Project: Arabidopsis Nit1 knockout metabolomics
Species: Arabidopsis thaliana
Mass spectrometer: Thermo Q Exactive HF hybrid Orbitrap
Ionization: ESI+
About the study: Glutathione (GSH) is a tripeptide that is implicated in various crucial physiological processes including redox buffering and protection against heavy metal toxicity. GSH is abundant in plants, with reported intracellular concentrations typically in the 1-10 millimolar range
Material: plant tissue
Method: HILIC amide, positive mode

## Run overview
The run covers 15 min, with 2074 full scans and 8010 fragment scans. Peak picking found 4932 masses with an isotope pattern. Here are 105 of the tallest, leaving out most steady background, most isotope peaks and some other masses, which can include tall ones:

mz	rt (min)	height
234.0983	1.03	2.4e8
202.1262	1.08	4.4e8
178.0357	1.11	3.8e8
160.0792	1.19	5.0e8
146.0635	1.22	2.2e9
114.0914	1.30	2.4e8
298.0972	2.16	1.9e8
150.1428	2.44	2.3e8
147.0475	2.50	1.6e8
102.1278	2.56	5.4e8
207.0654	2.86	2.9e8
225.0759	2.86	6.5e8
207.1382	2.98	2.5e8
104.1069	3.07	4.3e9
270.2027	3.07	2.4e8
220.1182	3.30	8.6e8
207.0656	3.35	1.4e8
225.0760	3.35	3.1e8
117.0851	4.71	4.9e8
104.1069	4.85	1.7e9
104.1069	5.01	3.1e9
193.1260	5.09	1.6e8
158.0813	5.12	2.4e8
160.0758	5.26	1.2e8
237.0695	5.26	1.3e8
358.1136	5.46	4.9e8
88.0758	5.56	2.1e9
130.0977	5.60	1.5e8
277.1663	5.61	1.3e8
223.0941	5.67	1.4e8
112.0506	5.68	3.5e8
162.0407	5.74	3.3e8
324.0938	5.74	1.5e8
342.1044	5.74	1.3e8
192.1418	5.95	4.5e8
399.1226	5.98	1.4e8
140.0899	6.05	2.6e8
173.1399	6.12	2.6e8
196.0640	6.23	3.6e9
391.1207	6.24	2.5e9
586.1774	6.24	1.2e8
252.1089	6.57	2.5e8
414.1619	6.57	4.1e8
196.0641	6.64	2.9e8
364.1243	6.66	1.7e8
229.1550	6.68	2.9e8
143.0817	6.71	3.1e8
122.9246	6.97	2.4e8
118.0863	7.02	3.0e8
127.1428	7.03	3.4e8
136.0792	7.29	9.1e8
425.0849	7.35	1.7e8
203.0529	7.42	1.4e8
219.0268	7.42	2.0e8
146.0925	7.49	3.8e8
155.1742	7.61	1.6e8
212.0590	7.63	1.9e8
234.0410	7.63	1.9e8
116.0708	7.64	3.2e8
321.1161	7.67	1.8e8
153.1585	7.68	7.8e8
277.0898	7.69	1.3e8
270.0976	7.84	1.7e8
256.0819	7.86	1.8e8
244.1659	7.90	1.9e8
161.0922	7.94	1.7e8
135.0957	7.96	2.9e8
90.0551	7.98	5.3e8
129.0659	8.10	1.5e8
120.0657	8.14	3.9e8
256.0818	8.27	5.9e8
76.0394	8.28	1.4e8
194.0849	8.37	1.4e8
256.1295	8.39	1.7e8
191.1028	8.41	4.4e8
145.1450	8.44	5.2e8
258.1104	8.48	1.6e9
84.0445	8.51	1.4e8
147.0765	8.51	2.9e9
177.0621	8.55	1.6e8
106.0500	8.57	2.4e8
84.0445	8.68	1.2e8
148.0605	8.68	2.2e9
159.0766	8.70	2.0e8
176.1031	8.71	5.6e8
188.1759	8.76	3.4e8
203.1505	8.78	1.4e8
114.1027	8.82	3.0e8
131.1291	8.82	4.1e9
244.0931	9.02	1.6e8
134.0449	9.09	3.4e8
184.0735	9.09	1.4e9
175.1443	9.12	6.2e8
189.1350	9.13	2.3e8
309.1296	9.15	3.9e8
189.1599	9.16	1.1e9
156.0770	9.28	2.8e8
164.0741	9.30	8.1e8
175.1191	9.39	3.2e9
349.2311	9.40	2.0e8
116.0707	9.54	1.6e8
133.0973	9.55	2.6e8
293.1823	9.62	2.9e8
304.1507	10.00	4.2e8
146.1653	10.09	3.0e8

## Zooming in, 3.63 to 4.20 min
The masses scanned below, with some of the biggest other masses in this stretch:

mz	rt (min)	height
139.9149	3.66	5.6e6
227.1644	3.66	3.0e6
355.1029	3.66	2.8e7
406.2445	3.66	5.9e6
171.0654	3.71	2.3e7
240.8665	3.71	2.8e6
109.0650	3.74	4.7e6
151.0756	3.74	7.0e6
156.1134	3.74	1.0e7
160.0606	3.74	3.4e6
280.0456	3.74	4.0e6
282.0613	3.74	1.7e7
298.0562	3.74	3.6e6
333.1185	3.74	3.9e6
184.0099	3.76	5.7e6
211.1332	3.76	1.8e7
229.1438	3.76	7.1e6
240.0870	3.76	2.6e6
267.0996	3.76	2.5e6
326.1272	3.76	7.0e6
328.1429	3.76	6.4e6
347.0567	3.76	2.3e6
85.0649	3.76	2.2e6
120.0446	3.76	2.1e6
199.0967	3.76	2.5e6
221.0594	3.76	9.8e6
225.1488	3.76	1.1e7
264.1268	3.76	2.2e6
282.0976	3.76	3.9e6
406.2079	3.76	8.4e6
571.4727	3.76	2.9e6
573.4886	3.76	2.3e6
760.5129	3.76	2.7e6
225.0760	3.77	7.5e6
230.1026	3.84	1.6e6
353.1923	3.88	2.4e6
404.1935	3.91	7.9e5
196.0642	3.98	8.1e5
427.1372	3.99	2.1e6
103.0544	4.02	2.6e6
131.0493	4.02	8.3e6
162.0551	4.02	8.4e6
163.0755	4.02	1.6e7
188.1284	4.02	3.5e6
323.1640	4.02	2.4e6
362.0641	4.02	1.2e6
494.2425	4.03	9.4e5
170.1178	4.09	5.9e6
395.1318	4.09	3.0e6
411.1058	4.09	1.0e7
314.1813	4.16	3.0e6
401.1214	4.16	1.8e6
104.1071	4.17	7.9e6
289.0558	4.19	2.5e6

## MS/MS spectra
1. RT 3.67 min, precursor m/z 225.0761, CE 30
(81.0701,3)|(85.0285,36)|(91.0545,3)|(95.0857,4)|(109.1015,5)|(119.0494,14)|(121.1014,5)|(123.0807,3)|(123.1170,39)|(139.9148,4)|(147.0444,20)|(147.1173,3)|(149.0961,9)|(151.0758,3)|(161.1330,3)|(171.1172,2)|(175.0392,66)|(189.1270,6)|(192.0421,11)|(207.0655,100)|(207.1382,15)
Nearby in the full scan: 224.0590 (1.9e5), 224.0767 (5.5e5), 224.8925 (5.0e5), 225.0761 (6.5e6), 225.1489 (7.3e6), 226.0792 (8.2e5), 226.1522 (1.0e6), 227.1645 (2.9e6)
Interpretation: Mass differences fit H2O to 207.0655. Tentatively Sinapic acid, COc1cc(C=CC(=O)O)cc(OC)c1O (C11H12O5, [M+H]+). The spectrum may be mixed.
Chance of each structure for C11H12O5 [M+H]+:
  0.65 Sinapic acid, COc1cc(C=CC(=O)O)cc(OC)c1O
  0.35 not listed

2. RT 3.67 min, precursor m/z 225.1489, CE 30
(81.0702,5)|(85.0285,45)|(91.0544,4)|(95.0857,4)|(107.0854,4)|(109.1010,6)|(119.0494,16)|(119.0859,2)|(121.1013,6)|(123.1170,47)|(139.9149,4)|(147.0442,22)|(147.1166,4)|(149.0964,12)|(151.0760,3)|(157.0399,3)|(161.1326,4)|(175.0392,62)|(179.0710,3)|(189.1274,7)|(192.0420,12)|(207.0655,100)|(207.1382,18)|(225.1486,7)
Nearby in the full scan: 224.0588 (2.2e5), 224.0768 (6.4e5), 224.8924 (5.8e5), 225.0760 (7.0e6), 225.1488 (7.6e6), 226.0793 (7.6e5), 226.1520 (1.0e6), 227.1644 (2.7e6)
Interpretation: C13H21O3+; most likely C13H20O3 as [M+H]+. No structure assigned. Much of the strong signal is not assigned to this ion. The spectrum may be mixed.

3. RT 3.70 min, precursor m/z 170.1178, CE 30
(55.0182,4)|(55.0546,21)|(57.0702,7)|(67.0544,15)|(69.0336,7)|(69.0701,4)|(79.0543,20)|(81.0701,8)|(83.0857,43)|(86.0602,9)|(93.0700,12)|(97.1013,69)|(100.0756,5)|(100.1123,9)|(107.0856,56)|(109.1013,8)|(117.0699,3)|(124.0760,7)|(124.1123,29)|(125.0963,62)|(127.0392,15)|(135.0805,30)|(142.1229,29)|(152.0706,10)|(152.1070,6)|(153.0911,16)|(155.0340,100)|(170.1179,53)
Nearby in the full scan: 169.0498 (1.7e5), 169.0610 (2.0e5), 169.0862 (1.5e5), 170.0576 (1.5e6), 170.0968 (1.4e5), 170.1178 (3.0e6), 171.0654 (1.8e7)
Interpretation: Mass differences fit CO to 142.1229, H2O + NH3 to 135.0805, CH3NO to 125.0963, CH2O2 to 124.1123. The ion is C9H16NO2+.
Chance of each structure for C9H17NO3 [M+H-H2O]+:
  0.10 9-amino-9-oxononanoic acid, NC(=O)CCCCCCCC(=O)O
  0.90 not listed

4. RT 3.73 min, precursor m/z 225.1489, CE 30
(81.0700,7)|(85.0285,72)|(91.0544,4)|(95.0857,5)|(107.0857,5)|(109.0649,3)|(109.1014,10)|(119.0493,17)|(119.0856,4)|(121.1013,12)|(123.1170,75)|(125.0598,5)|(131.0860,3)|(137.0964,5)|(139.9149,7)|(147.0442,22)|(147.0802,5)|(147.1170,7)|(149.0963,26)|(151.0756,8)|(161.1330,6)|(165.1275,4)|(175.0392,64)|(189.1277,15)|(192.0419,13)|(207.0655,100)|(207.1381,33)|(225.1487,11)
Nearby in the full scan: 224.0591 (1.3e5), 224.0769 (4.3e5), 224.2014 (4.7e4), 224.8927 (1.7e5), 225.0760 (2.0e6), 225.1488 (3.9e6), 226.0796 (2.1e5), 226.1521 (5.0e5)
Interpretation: Mass differences fit H2O to 207.1381, 2 H2O to 189.1277. C13H21O3+; most likely C13H20O3 as [M+H]+. No structure assigned.

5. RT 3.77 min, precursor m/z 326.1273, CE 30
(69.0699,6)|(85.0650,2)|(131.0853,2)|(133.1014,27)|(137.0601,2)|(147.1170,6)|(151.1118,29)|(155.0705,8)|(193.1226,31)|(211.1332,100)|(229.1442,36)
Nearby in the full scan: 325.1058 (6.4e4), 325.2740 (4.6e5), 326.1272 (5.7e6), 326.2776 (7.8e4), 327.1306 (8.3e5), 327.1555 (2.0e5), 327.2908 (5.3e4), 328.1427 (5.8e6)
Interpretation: C12H24NO7S+; most likely C12H20O7S as [M+NH4]+. No structure assigned. Much of the strong signal is not assigned to this ion.

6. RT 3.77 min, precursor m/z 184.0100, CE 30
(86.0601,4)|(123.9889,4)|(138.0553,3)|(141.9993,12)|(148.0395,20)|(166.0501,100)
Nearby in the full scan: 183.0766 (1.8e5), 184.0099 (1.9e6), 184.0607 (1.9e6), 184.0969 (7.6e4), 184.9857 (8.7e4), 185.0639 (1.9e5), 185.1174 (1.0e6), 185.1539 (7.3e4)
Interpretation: C4H10NO3S2+; most likely C4H9NO3S2 as [M+H]+. No structure assigned. Much of the strong signal is not assigned to this ion. The spectrum may be mixed.

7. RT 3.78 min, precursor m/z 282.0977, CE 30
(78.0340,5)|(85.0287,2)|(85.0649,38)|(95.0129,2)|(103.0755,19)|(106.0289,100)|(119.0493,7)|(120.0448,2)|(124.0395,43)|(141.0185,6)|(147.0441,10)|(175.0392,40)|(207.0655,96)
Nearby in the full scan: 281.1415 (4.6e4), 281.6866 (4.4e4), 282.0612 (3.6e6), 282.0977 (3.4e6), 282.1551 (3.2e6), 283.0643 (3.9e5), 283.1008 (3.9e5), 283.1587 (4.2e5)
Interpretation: Mass differences fit C2H5NO2 to 207.0655. Tentatively COc1cc(C=CC(=O)NCC(=O)O)cc(OC)c1O or a related isomer (C13H15NO6, [M+H]+). The spectrum may be mixed.
Chance of each structure for C13H15NO6 [M+H]+:
  0.41 COc1cc(C=CC(=O)NCC(=O)O)cc(OC)c1O
  0.07 COc1cc(C=CC(=O)O)cc(OC)c1OC(=O)CN (in silico)
  0.52 not listed

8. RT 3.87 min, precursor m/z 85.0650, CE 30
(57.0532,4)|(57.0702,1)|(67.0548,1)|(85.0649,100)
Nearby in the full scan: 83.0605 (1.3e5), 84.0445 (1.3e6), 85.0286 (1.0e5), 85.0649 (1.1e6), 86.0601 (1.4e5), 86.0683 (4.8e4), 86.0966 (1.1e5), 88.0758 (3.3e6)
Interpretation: Mass differences fit H2O to 67.0548, CO to 57.0702. The ion is C5H9O+.

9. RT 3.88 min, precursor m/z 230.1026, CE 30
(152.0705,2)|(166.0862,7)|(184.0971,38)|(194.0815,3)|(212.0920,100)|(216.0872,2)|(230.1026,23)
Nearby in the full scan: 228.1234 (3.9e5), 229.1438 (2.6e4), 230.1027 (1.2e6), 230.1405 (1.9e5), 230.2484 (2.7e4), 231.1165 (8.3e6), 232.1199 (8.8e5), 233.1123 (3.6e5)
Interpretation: Mass differences fit H2O to 212.0920, CH2O2 to 184.0971. [M+H]+ of C10H15NO5, probably 1-(4-carboxybutanoyl)pyrrolidine-2-carboxylic acid, O=C(O)CCCC(=O)N1CCCC1C(=O)O.
Chance of each structure for C10H15NO5 [M+H]+:
  0.70 1-(4-carboxybutanoyl)pyrrolidine-2-carboxylic acid, O=C(O)CCCC(=O)N1CCCC1C(=O)O
  0.03 1-[(3R)-3-carboxybutanoyl]pyrrolidine-2-carboxylic acid, CC(CC(=O)N1CCCC1C(=O)O)C(=O)O
  0.27 not listed

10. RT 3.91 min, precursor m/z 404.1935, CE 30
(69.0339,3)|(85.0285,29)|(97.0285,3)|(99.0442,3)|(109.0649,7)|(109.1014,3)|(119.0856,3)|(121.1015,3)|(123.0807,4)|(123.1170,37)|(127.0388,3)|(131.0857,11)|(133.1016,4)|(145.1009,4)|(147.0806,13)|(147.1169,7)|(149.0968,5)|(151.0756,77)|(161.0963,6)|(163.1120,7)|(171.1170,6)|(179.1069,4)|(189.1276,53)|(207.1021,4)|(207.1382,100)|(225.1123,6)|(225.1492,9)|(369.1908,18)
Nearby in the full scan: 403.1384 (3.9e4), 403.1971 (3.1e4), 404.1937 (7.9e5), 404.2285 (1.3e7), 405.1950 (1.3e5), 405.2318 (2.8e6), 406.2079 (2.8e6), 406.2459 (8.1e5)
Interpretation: Best ion formula, uncertain: C18H30NO9+. A better scan would help confirm this. The spectrum may be mixed.

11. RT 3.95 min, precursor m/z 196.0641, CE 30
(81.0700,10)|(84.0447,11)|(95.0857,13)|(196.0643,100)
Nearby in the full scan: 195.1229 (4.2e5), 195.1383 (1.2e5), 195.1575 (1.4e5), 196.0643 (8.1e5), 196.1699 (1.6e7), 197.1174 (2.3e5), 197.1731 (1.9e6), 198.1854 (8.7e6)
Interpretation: Best ion formula, uncertain: C6H14NO4S+. A better scan would help confirm this. The spectrum may be mixed.

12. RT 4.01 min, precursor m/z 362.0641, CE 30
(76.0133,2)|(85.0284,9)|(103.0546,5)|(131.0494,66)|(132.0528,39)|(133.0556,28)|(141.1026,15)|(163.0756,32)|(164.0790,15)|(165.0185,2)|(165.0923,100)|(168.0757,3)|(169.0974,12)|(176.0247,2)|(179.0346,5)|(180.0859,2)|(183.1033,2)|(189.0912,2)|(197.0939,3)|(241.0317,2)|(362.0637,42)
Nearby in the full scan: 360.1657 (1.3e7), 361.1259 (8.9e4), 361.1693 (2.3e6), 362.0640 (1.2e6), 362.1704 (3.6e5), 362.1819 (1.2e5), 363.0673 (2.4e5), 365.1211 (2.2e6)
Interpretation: Fragments with one fitting formula: 169.0974 C8H13N2O2+, 141.1026 C7H13N2O+, 103.0546 C8H7+, 85.0284 C4H5O2+.

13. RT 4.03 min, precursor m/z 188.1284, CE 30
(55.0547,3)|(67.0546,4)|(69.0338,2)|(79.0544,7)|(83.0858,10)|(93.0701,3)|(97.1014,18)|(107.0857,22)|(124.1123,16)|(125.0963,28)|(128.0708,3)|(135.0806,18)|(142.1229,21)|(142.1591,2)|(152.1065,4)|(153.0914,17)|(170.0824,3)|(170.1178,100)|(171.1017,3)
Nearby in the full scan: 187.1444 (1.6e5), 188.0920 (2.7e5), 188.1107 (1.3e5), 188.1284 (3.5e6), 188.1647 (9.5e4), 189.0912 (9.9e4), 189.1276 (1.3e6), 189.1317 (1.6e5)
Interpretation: C9H18NO3+; most likely C9H17NO3 as [M+H]+. No structure assigned. Likely class: Fatty Acyls.
Chance of each structure for C9H17NO3 [M+H]+:
  0.35 9-amino-9-oxononanoic acid, NC(=O)CCCCCCCC(=O)O
  0.07 8-amino-7-oxononanoic acid, CC(N)C(=O)CCCCCC(=O)O
  0.05 8-amino-2-methyl-8-oxooctanoic acid, CC(CCCCCC(N)=O)C(=O)O
  0.53 not listed

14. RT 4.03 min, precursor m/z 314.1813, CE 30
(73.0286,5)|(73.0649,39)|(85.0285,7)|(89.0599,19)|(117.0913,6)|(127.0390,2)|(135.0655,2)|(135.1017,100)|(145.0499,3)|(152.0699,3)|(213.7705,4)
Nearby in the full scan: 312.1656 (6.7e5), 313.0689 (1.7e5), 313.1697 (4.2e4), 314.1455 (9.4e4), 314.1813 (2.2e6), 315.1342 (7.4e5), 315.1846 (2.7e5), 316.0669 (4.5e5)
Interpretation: The ion is C12H28NO8+.

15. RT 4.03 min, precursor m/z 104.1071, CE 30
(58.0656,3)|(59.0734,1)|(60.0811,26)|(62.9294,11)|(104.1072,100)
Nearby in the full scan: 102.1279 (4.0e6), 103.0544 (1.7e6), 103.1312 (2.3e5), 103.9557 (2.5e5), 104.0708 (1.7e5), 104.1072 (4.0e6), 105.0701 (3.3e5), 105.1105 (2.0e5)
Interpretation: Best structure, with high confidence: Choline, C[N+](C)(C)CCO (C5H14NO, [M]+).
Chance of each structure for C5H14NO [M]+:
  0.90 Choline, C[N+](C)(C)CCO
  0.10 not listed

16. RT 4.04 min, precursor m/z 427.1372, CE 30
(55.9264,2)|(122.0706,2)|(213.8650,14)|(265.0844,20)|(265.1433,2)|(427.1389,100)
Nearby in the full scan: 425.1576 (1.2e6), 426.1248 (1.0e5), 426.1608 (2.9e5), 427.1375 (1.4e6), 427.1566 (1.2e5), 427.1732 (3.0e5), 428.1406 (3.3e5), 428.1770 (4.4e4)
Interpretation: C18H28KO9+; most likely C18H28O9 as [M+K]+. No structure assigned. This ion alone may not settle the call.

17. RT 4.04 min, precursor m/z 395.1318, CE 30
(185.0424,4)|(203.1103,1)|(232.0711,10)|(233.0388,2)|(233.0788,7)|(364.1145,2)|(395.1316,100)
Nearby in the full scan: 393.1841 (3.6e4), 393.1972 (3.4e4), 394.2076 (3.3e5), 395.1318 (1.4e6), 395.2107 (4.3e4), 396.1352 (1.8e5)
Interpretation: [M+Na]+ of C17H24O9: Syringin, COc1cc(C=CCO)cc(OC)c1OC1OC(CO)C(O)C(O)C1O, or an isomer much like it.

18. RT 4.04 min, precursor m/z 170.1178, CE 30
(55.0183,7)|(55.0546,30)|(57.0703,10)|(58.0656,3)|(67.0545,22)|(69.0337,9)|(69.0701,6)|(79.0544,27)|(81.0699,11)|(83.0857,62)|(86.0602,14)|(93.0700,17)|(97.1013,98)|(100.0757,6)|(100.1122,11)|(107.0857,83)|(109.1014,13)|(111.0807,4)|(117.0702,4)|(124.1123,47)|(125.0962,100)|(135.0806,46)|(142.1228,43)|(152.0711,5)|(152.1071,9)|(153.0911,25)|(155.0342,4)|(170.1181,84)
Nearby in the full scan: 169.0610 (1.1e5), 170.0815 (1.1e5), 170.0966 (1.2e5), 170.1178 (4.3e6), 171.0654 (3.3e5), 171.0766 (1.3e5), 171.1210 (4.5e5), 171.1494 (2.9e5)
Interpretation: The ion is C9H16NO2+.

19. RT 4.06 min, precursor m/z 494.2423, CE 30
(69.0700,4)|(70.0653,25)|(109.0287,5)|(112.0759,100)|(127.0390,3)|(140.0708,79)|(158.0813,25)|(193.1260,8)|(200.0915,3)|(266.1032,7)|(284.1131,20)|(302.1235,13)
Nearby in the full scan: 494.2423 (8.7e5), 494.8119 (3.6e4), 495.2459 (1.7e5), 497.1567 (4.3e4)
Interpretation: Fragments with one fitting formula: 158.0813 C7H12NO3+, 140.0708 C7H10NO2+, 112.0759 C6H10NO+, 109.0287 C6H5O2+, 70.0653 C4H8N+. Commonly read as 70.0653 (proline immonium), though other structures fit. Candidate ion formulas, none certain: C22H40NO9S+ 0.55.

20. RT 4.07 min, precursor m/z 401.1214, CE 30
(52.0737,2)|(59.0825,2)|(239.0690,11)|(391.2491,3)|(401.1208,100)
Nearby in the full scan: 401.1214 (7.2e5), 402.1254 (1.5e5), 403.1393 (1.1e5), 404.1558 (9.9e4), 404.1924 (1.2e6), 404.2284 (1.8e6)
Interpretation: C16H26KO9+; most likely C16H26O9 as [M+K]+. No structure assigned. This ion alone may not settle the call.

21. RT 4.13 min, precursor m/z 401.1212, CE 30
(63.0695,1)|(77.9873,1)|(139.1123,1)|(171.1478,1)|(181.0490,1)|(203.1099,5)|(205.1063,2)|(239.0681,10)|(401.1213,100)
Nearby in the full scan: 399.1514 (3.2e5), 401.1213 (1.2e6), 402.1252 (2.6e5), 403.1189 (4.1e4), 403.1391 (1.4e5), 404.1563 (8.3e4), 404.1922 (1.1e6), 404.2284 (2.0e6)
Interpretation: Mass differences fit C6H10O5 to 239.0681. Best ion formula, uncertain: C19H22NaO8+. A better scan would help confirm this.

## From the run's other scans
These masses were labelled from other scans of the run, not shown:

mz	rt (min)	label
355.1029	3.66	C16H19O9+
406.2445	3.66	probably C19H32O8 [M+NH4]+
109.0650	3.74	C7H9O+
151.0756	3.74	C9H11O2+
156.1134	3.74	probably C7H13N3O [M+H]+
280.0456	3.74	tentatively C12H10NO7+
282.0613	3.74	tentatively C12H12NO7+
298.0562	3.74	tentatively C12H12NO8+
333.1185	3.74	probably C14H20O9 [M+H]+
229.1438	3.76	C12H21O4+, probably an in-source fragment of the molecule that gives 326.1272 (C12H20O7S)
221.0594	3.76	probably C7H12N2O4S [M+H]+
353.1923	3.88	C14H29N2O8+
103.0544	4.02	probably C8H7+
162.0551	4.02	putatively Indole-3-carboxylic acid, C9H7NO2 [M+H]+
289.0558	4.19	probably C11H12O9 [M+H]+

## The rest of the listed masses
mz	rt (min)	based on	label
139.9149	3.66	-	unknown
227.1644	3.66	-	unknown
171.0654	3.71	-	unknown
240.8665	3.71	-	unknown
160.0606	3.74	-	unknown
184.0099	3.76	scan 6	probably C4H9NO3S2 [M+H]+ (the spectrum may be mixed)
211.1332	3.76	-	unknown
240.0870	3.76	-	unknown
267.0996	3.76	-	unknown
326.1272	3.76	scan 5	probably C12H20O7S [M+NH4]+ (the spectrum may be mixed)
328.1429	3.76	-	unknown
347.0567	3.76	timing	probably [M+K]+ of the molecule that gives 326.1272 (C12H20O7S)
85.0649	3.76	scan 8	probably C5H9O+
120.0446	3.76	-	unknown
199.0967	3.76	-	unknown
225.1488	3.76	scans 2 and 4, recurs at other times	probably C13H20O3 [M+H]+ (the spectrum may be mixed) (perhaps background, or a peak's tail)
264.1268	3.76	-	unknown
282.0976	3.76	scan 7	tentatively COc1cc(C=CC(=O)NCC(=O)O)cc(OC)c1O or an isomer, C13H15NO6 [M+H]+ (the spectrum may be mixed)
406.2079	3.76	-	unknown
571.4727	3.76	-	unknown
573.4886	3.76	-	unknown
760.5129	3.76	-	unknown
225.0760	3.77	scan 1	tentatively Sinapic acid, C11H12O5 [M+H]+ (the spectrum may be mixed)
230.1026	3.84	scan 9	likely 1-(4-carboxybutanoyl)pyrrolidine-2-carboxylic acid, C10H15NO5 [M+H]+
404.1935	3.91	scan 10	tentatively C18H30NO9+ (the spectrum may be mixed)
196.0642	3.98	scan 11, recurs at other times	tentatively C6H14NO4S+ (the spectrum may be mixed) (perhaps background, or a peak's tail)
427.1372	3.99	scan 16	probably C18H28O9 [M+K]+
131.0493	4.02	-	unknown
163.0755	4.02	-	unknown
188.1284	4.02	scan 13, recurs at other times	probably C9H17NO3 [M+H]+ (perhaps background, or a peak's tail)
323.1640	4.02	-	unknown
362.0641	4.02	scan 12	unknown
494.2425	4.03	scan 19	unknown
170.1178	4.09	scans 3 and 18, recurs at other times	C9H16NO2+ (perhaps background, or a peak's tail)
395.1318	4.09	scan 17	Syringin or an isomer, C17H24O9 [M+Na]+
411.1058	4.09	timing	probably [M+K]+ of the molecule that gives 395.1318 (Syringin or an isomer)
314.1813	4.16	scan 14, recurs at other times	C12H28NO8+ (perhaps background, or a peak's tail)
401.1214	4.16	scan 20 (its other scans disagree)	probably C16H26O9 [M+K]+
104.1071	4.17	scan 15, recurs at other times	Choline, C5H14NO [M]+ (perhaps background, or a peak's tail)

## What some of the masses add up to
- At 3.76 min, 3 masses probably come from one molecule, C12H20O7S: 326.1272 [M+NH4]+, 347.0567 [M+K]+ and 229.1438 fragment.
- At 4.09 min, 2 masses probably come from one molecule, Syringin or an isomer (C17H24O9): 395.1318 [M+Na]+ and 411.1058 [M+K]+.